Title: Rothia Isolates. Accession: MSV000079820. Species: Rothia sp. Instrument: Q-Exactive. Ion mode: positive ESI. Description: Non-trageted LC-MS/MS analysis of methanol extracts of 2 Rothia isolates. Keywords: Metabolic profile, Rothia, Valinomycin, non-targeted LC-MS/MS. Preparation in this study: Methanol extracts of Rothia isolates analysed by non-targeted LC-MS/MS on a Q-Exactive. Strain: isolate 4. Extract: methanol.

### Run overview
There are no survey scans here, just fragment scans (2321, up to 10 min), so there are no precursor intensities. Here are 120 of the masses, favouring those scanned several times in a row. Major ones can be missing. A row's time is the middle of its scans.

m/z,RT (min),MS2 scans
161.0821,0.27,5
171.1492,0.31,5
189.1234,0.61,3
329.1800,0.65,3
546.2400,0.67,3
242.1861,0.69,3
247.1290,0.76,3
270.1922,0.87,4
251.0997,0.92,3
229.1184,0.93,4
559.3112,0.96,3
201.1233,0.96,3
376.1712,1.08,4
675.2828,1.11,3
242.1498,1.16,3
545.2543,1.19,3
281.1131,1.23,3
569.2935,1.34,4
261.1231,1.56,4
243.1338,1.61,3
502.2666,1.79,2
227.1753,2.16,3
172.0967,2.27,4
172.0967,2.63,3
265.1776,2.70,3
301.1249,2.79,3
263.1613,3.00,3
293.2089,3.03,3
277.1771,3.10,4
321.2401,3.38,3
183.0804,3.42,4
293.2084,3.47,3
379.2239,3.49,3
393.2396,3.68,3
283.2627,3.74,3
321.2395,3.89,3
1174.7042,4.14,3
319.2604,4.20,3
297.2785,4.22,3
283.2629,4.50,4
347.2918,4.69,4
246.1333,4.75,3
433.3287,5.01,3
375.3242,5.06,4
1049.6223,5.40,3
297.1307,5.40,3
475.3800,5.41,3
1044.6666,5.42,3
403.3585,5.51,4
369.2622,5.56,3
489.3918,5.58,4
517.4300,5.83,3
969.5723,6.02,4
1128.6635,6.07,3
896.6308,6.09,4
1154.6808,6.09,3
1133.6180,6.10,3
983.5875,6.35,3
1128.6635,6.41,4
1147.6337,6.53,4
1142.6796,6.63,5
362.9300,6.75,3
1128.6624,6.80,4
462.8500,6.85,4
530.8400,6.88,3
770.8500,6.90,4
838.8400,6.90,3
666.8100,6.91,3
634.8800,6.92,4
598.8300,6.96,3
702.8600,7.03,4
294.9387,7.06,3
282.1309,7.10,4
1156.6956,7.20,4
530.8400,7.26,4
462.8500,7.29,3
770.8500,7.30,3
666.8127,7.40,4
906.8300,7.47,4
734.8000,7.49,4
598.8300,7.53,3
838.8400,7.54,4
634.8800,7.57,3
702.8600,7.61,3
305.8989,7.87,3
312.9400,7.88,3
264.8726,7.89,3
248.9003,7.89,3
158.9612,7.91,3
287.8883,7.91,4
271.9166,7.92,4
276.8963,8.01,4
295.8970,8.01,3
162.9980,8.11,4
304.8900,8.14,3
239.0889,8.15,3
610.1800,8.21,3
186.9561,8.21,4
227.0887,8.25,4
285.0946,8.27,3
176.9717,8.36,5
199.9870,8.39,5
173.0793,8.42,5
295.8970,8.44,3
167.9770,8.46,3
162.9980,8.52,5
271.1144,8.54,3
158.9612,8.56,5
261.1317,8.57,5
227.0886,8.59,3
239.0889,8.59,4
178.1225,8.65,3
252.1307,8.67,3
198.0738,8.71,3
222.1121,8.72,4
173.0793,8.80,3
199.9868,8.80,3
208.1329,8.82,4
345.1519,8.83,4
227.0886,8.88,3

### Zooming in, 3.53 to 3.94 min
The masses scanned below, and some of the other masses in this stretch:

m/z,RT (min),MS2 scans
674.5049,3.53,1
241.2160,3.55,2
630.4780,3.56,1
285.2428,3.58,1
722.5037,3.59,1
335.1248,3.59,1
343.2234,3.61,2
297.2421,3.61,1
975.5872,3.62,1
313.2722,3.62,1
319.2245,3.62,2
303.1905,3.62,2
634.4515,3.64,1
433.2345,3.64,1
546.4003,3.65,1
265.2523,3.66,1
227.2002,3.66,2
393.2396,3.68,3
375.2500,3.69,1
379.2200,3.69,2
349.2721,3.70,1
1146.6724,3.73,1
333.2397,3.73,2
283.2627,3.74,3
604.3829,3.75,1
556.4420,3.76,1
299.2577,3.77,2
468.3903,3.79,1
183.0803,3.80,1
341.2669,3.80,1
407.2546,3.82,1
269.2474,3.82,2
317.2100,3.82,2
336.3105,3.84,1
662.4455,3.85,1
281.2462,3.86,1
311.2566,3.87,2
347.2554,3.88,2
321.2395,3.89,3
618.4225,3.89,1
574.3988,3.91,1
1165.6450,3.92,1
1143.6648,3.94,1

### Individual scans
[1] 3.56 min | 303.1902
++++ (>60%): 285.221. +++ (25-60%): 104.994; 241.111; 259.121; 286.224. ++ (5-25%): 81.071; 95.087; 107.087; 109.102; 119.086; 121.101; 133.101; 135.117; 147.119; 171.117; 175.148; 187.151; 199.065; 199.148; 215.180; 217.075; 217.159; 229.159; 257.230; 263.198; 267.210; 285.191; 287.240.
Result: By mass alone: 171.117 C13H15+, 135.117 C10H15+, 133.101 C10H13+, 121.101 C9H13+, 119.086 C9H11+, 109.102 C8H13+. Formula: undetermined. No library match.

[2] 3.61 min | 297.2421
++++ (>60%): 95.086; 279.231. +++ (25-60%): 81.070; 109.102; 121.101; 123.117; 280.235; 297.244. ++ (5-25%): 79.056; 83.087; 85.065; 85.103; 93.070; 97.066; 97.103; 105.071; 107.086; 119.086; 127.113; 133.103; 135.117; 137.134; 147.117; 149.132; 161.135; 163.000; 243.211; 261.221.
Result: Ion formula C18H33O3+; adduct and structure open. (p = 1.00).
Peak formulas, by exact mass: 81.070 C6H9+ | 85.065 C5H9O+ | 93.070 C7H9+ | 95.086 C7H11+ | 107.086 C8H11+ | 109.102 C8H13+ | 119.086 C9H11+ | 121.101 C9H13+ | 123.117 C9H15+ | 135.117 C10H15+ | 147.117 C11H15+ | 149.132 C11H17+ | 243.211 C18H27+ (loss of 3 H2O) | 261.221 C18H29O+ (loss of 2 H2O) | 279.231 C18H31O2+ (loss of H2O) | 297.244 C18H33O3+ precursor

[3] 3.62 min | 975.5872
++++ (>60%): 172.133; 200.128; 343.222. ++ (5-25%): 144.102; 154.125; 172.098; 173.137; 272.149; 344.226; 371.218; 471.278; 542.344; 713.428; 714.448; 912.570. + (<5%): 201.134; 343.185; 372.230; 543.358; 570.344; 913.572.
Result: By mass alone: 172.133 C9H18NO2+, 144.102 C7H14NO2+. Formula: undetermined. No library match.

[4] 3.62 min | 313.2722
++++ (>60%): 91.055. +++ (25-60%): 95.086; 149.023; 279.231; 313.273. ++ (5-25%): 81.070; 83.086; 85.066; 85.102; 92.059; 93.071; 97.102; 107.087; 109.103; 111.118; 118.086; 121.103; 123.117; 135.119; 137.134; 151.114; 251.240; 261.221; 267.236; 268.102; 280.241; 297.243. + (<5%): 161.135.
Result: Tentatively the lipid MG 16:0 (C19H38O4, [M+H-H2O]+). This scan alone may not settle the call. (p = 0.59).
Peak formulas, by exact mass: 81.070 C6H9+ | 83.086 C6H11+ | 85.102 C6H13+ | 91.055 C7H7+ | 95.086 C7H11+ | 97.102 C7H13+ | 123.117 C9H15+ | 261.221 C18H29O+ | 279.231 C18H31O2+ | 297.243 C18H33O3+ (loss of CH4) | 313.273 C19H37O3+ precursor

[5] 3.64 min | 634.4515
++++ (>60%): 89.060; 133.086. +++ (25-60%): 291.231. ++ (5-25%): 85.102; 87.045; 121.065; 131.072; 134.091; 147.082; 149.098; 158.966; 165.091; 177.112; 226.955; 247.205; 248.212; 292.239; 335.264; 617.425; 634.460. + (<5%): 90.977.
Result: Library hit: Nonoxynol-9; C33H60O10; [M+NH4]+; C(CCCCCCC)Cc1ccc(OCCOCCOCCOCCOCCOCCOCCOCCOCCO)cc1.
Peak formulas, by exact mass: 85.102 C6H13+ (*CCCCCC) | 87.045 C4H7O2+ | 89.060 C4H9O2+ (*CCOCCO) | 121.065 C8H9O+ | 133.086 C6H13O3+ (*CCOCCOCCO) | 165.091 C10H13O2+ | 177.112 C8H17O4+ (*CCOCCOCCOCCO) | 247.205 C17H27O+ (*CCOc1ccc(CCCCCCCCC)cc1) | 291.231 C19H31O2+ (*CCOCCOc1ccc(CCCCCCCCC)cc1) | 617.425 C33H61O10+ (loss of NH3)

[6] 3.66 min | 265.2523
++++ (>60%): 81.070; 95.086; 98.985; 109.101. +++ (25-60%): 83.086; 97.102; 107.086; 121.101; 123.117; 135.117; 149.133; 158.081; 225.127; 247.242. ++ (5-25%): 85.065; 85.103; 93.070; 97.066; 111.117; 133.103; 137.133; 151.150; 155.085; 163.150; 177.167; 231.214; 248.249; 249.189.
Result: Losses from the precursor: H2O to 247.242. By mass alone: 149.133 C11H17+, 137.133 C10H17+, 135.117 C10H15+, 123.117 C9H15+, 121.101 C9H13+, 111.117 C8H15+, 109.101 C8H13+, 107.086 C8H11+, 97.102 C7H13+, 95.086 C7H11+, 93.070 C7H9+, 85.065 C5H9O+, 83.086 C6H11+, 81.070 C6H9+. Formula: undetermined. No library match.

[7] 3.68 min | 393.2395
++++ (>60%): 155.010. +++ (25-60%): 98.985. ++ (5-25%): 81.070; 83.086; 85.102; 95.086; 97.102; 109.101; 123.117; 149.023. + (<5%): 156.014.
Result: Best ion formula, uncertain: C19H38O6P+. (p = 0.86).
Peak formulas, by exact mass: 81.070 C6H9+ | 83.086 C6H11+ | 85.102 C6H13+ | 95.086 C7H11+ | 97.102 C7H13+ | 98.985 H4O4P+ | 109.101 C8H13+ | 123.117 C9H15+ | 149.023 C8H5O3+ | 155.010 C3H8O5P+
Chance of each structure for C19H37O6P [M+H]+: CPA(16:0/0:0), CCCCCCCCCCCCCCCC(=O)OCC1COP(=O)(O)O1: 44% | not listed: 56%

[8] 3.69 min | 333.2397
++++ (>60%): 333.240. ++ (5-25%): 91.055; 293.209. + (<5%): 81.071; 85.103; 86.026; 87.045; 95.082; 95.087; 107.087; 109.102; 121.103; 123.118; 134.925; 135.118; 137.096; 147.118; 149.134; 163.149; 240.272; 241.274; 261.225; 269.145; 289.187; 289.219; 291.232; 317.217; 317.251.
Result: Ion formula C19H34NaO3+; adduct and structure open. This ion alone may not settle the call.

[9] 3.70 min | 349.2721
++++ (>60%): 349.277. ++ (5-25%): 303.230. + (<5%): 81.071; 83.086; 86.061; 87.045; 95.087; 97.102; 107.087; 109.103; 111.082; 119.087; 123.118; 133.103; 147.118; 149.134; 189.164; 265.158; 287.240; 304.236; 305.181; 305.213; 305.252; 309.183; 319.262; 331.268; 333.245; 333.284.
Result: Losses from the precursor: CH2O to 319.262, C2H6O to 303.230. Formula: undetermined. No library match.

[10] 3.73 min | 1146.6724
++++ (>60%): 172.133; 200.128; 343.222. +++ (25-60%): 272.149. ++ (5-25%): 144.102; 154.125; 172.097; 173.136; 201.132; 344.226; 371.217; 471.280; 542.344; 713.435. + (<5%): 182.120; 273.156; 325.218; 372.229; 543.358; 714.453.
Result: Ion formula C54H96N7O19+; adduct and structure open. (p = 0.99).
Peak formulas, by exact mass: 144.102 C7H14NO2+ | 172.097 C8H14NO3+ | 172.133 C9H18NO2+ | 200.128 C10H18NO3+ | 272.149 C13H22NO5+ | 273.156 C11H21N4O4+ | 343.222 C17H31N2O5+ | 371.217 C18H31N2O6+ | 372.229 C21H30N3O3+

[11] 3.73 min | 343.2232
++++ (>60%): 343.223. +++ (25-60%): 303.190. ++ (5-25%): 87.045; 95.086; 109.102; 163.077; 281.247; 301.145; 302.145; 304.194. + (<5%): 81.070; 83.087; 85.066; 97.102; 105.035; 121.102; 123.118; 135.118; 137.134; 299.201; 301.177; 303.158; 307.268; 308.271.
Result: By mass alone: 109.102 C8H13+, 95.086 C7H11+, 87.045 C4H7O2+, 81.070 C6H9+. Ranked ion formulas (unconfirmed): C17H31N2O5+ 0.09. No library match.

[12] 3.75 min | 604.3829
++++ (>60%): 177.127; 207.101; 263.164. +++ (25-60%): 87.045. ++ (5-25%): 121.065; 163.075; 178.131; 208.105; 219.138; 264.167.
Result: Cc1cc(CCC(=O)OCCOCCOCCOC(=O)CCc2cc(C)c(O)c(C(C)(C)C)c2)cc(C(C)(C)C)c1O or a close isomer (C34H50O8, [M+NH4]+). (p = 0.94).
Peak formulas, by exact mass: 87.045 C4H7O2+ | 121.065 C8H9O+ | 163.075 C10H11O2+ | 177.127 C12H17O+ | 207.101 C12H15O3+ | 219.138 C14H19O2+ | 263.164 C16H23O3+
Chance of each structure for C34H50O8 [M+NH4]+: Cc1cc(CCC(=O)OCCOCCOCCOC(=O)CCc2cc(C)c(O)c(C(C)(C)C)c2)cc(C(C)(C)C)c1O: 43% | not listed: 57%

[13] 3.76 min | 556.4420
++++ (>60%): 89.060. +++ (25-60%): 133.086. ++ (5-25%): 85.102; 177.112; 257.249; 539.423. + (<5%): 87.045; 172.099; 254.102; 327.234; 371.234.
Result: Tentatively Octaethylene glycol monododecyl ether, CCCCCCCCCCCCOCCOCCOCCOCCOCCOCCOCCOCCO or a related isomer (C28H58O9, [M+NH4]+). (p = 0.57).
Peak formulas, by exact mass: 85.102 C6H13+ | 89.060 C4H9O2+ | 133.086 C6H13O3+ | 177.112 C8H17O4+

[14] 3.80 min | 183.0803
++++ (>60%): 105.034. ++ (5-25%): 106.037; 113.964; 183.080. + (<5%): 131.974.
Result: Likely Benzophenone, O=C(c1ccccc1)c1ccccc1 or a close isomer (C13H10O, [M+H]+). (p = 0.78).
Peak formulas, by exact mass: 105.034 C7H5O+ (loss of C6H6) | 183.080 C13H11O+ precursor
Chance of each structure for C13H10O [M+H]+: Benzophenone, O=C(c1ccccc1)c1ccccc1: 39% | not listed: 61%

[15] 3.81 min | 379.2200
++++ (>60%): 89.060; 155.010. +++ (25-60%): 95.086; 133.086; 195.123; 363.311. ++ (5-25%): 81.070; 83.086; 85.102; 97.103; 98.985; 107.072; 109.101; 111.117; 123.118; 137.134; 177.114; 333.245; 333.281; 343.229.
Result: By mass alone: 133.086 C6H13O3+, 111.117 C8H15+, 109.101 C8H13+, 95.086 C7H11+, 89.060 C4H9O2+, 85.102 C6H13+, 83.086 C6H11+, 81.070 C6H9+. Formula: undetermined. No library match.

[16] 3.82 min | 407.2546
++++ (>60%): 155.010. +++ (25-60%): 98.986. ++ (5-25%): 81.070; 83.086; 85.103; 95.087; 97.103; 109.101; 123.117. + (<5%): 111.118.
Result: By mass alone: 123.117 C9H15+, 109.101 C8H13+, 83.086 C6H11+, 81.070 C6H9+. Formula: undetermined. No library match.

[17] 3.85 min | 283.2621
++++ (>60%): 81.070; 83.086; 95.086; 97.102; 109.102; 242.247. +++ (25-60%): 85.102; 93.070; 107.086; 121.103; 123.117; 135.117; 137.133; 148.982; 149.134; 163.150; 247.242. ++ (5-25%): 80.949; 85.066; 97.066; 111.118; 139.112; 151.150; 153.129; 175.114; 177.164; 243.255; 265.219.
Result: Ion formula C18H35O2+; adduct and structure open. (p = 1.00).
Peak formulas, by exact mass: 81.070 C6H9+ | 83.086 C6H11+ | 85.102 C6H13+ | 93.070 C7H9+ | 95.086 C7H11+ | 97.102 C7H13+ | 107.086 C8H11+ | 109.102 C8H13+ | 123.117 C9H15+ | 135.117 C10H15+ | 137.133 C10H17+ | 139.112 C9H15O+ | 247.242 C18H31+ (loss of 2 H2O)

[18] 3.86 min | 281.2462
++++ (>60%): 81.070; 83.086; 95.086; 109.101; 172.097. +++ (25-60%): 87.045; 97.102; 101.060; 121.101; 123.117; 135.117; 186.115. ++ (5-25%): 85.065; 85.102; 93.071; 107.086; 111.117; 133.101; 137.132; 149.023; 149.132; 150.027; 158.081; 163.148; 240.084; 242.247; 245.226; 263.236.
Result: Ion formula C18H33O2+; adduct and structure open. (p = 1.00).
Peak formulas, by exact mass: 81.070 C6H9+ | 83.086 C6H11+ | 85.065 C5H9O+ | 85.102 C6H13+ | 87.045 C4H7O2+ | 95.086 C7H11+ | 97.102 C7H13+ | 101.060 C5H9O2+ | 107.086 C8H11+ | 109.101 C8H13+ | 111.117 C8H15+ | 121.101 C9H13+ | 123.117 C9H15+ | 133.101 C10H13+ | 135.117 C10H15+ | 137.132 C10H17+ | 149.132 C11H17+ | 163.148 C12H19+ | 245.226 C18H29+ (loss of 2 H2O) | 263.236 C18H31O+ (loss of H2O)

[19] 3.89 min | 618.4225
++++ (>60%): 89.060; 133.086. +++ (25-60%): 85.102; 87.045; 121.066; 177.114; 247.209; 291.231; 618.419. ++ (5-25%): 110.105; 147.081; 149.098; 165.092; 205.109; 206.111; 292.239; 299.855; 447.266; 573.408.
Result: By mass alone: 133.086 C6H13O3+, 89.060 C4H9O2+. Formula: undetermined. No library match.

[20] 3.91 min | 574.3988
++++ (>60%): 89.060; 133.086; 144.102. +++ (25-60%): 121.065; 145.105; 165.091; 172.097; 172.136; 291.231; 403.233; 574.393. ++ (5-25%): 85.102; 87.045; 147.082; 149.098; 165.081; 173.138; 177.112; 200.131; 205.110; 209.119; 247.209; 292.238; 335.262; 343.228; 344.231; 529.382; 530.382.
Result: By mass alone: 172.097 C8H14NO3+, 144.102 C7H14NO2+, 133.086 C6H13O3+, 121.065 C8H9O+, 89.060 C4H9O2+, 85.102 C6H13+. Formula: undetermined. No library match.

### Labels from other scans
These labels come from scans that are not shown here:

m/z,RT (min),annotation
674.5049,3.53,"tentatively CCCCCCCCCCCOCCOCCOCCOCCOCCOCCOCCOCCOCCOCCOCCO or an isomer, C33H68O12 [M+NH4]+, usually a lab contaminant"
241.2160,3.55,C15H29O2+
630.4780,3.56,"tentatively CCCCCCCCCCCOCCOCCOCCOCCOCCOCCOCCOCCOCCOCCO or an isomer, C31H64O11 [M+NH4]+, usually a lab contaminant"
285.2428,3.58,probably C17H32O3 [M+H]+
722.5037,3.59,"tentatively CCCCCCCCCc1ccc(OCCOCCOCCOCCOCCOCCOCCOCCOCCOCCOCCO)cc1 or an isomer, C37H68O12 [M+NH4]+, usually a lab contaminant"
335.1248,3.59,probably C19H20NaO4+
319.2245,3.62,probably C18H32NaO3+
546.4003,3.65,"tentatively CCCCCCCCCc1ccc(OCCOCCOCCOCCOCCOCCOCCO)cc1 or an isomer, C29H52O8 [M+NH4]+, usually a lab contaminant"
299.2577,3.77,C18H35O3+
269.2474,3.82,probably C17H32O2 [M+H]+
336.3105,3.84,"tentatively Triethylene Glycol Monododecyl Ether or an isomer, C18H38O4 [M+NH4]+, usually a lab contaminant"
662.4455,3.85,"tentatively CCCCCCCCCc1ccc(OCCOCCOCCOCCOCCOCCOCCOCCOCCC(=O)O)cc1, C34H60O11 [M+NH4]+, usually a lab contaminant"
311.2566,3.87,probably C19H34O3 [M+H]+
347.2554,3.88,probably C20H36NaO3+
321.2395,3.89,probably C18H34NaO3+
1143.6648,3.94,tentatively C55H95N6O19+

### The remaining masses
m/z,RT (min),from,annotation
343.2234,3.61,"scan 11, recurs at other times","unassigned (perhaps background, or a peak's tail)"
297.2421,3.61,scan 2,C18H33O3+
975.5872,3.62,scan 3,unassigned
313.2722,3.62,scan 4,"tentatively MG 16:0, C19H38O4 [M+H-H2O]+"
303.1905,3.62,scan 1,unassigned
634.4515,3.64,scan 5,"putatively Nonoxynol-9, C33H60O10 [M+NH4]+, usually a lab contaminant"
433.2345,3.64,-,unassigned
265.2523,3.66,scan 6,unassigned
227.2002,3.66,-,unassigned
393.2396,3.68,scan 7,tentatively C19H38O6P+
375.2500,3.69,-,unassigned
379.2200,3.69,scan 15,unassigned
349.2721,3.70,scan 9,unassigned
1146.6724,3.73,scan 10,C54H96N7O19+
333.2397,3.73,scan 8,probably C19H34NaO3+
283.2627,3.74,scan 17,C18H35O2+
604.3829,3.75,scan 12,"Cc1cc(CCC(=O)OCCOCCOCCOC(=O)CCc2cc(C)c(O)c(C(C)(C)C)c2)cc(C(C)(C)C)c1O or an isomer, C34H50O8 [M+NH4]+, usually a lab contaminant"
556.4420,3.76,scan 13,"tentatively Octaethylene glycol monododecyl ether or an isomer, C28H58O9 [M+NH4]+, usually a lab contaminant"
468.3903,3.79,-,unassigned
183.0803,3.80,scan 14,"likely Benzophenone or an isomer, C13H10O [M+H]+, usually a lab contaminant"
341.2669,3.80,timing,"probably [M+Na]+ of the molecule that gives 336.3105 (tentatively Triethylene Glycol Monododecyl Ether or an isomer), usually a lab contaminant"
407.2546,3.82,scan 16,unassigned
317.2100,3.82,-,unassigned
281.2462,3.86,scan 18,C18H33O2+
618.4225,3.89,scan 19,unassigned
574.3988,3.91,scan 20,unassigned
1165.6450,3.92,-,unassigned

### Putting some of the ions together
- At 3.84 min, 2 masses probably come from one molecule, tentatively Triethylene Glycol Monododecyl Ether or an isomer (C18H38O4), usually a lab contaminant: 336.3105 [M+NH4]+ and 341.2669 [M+Na]+.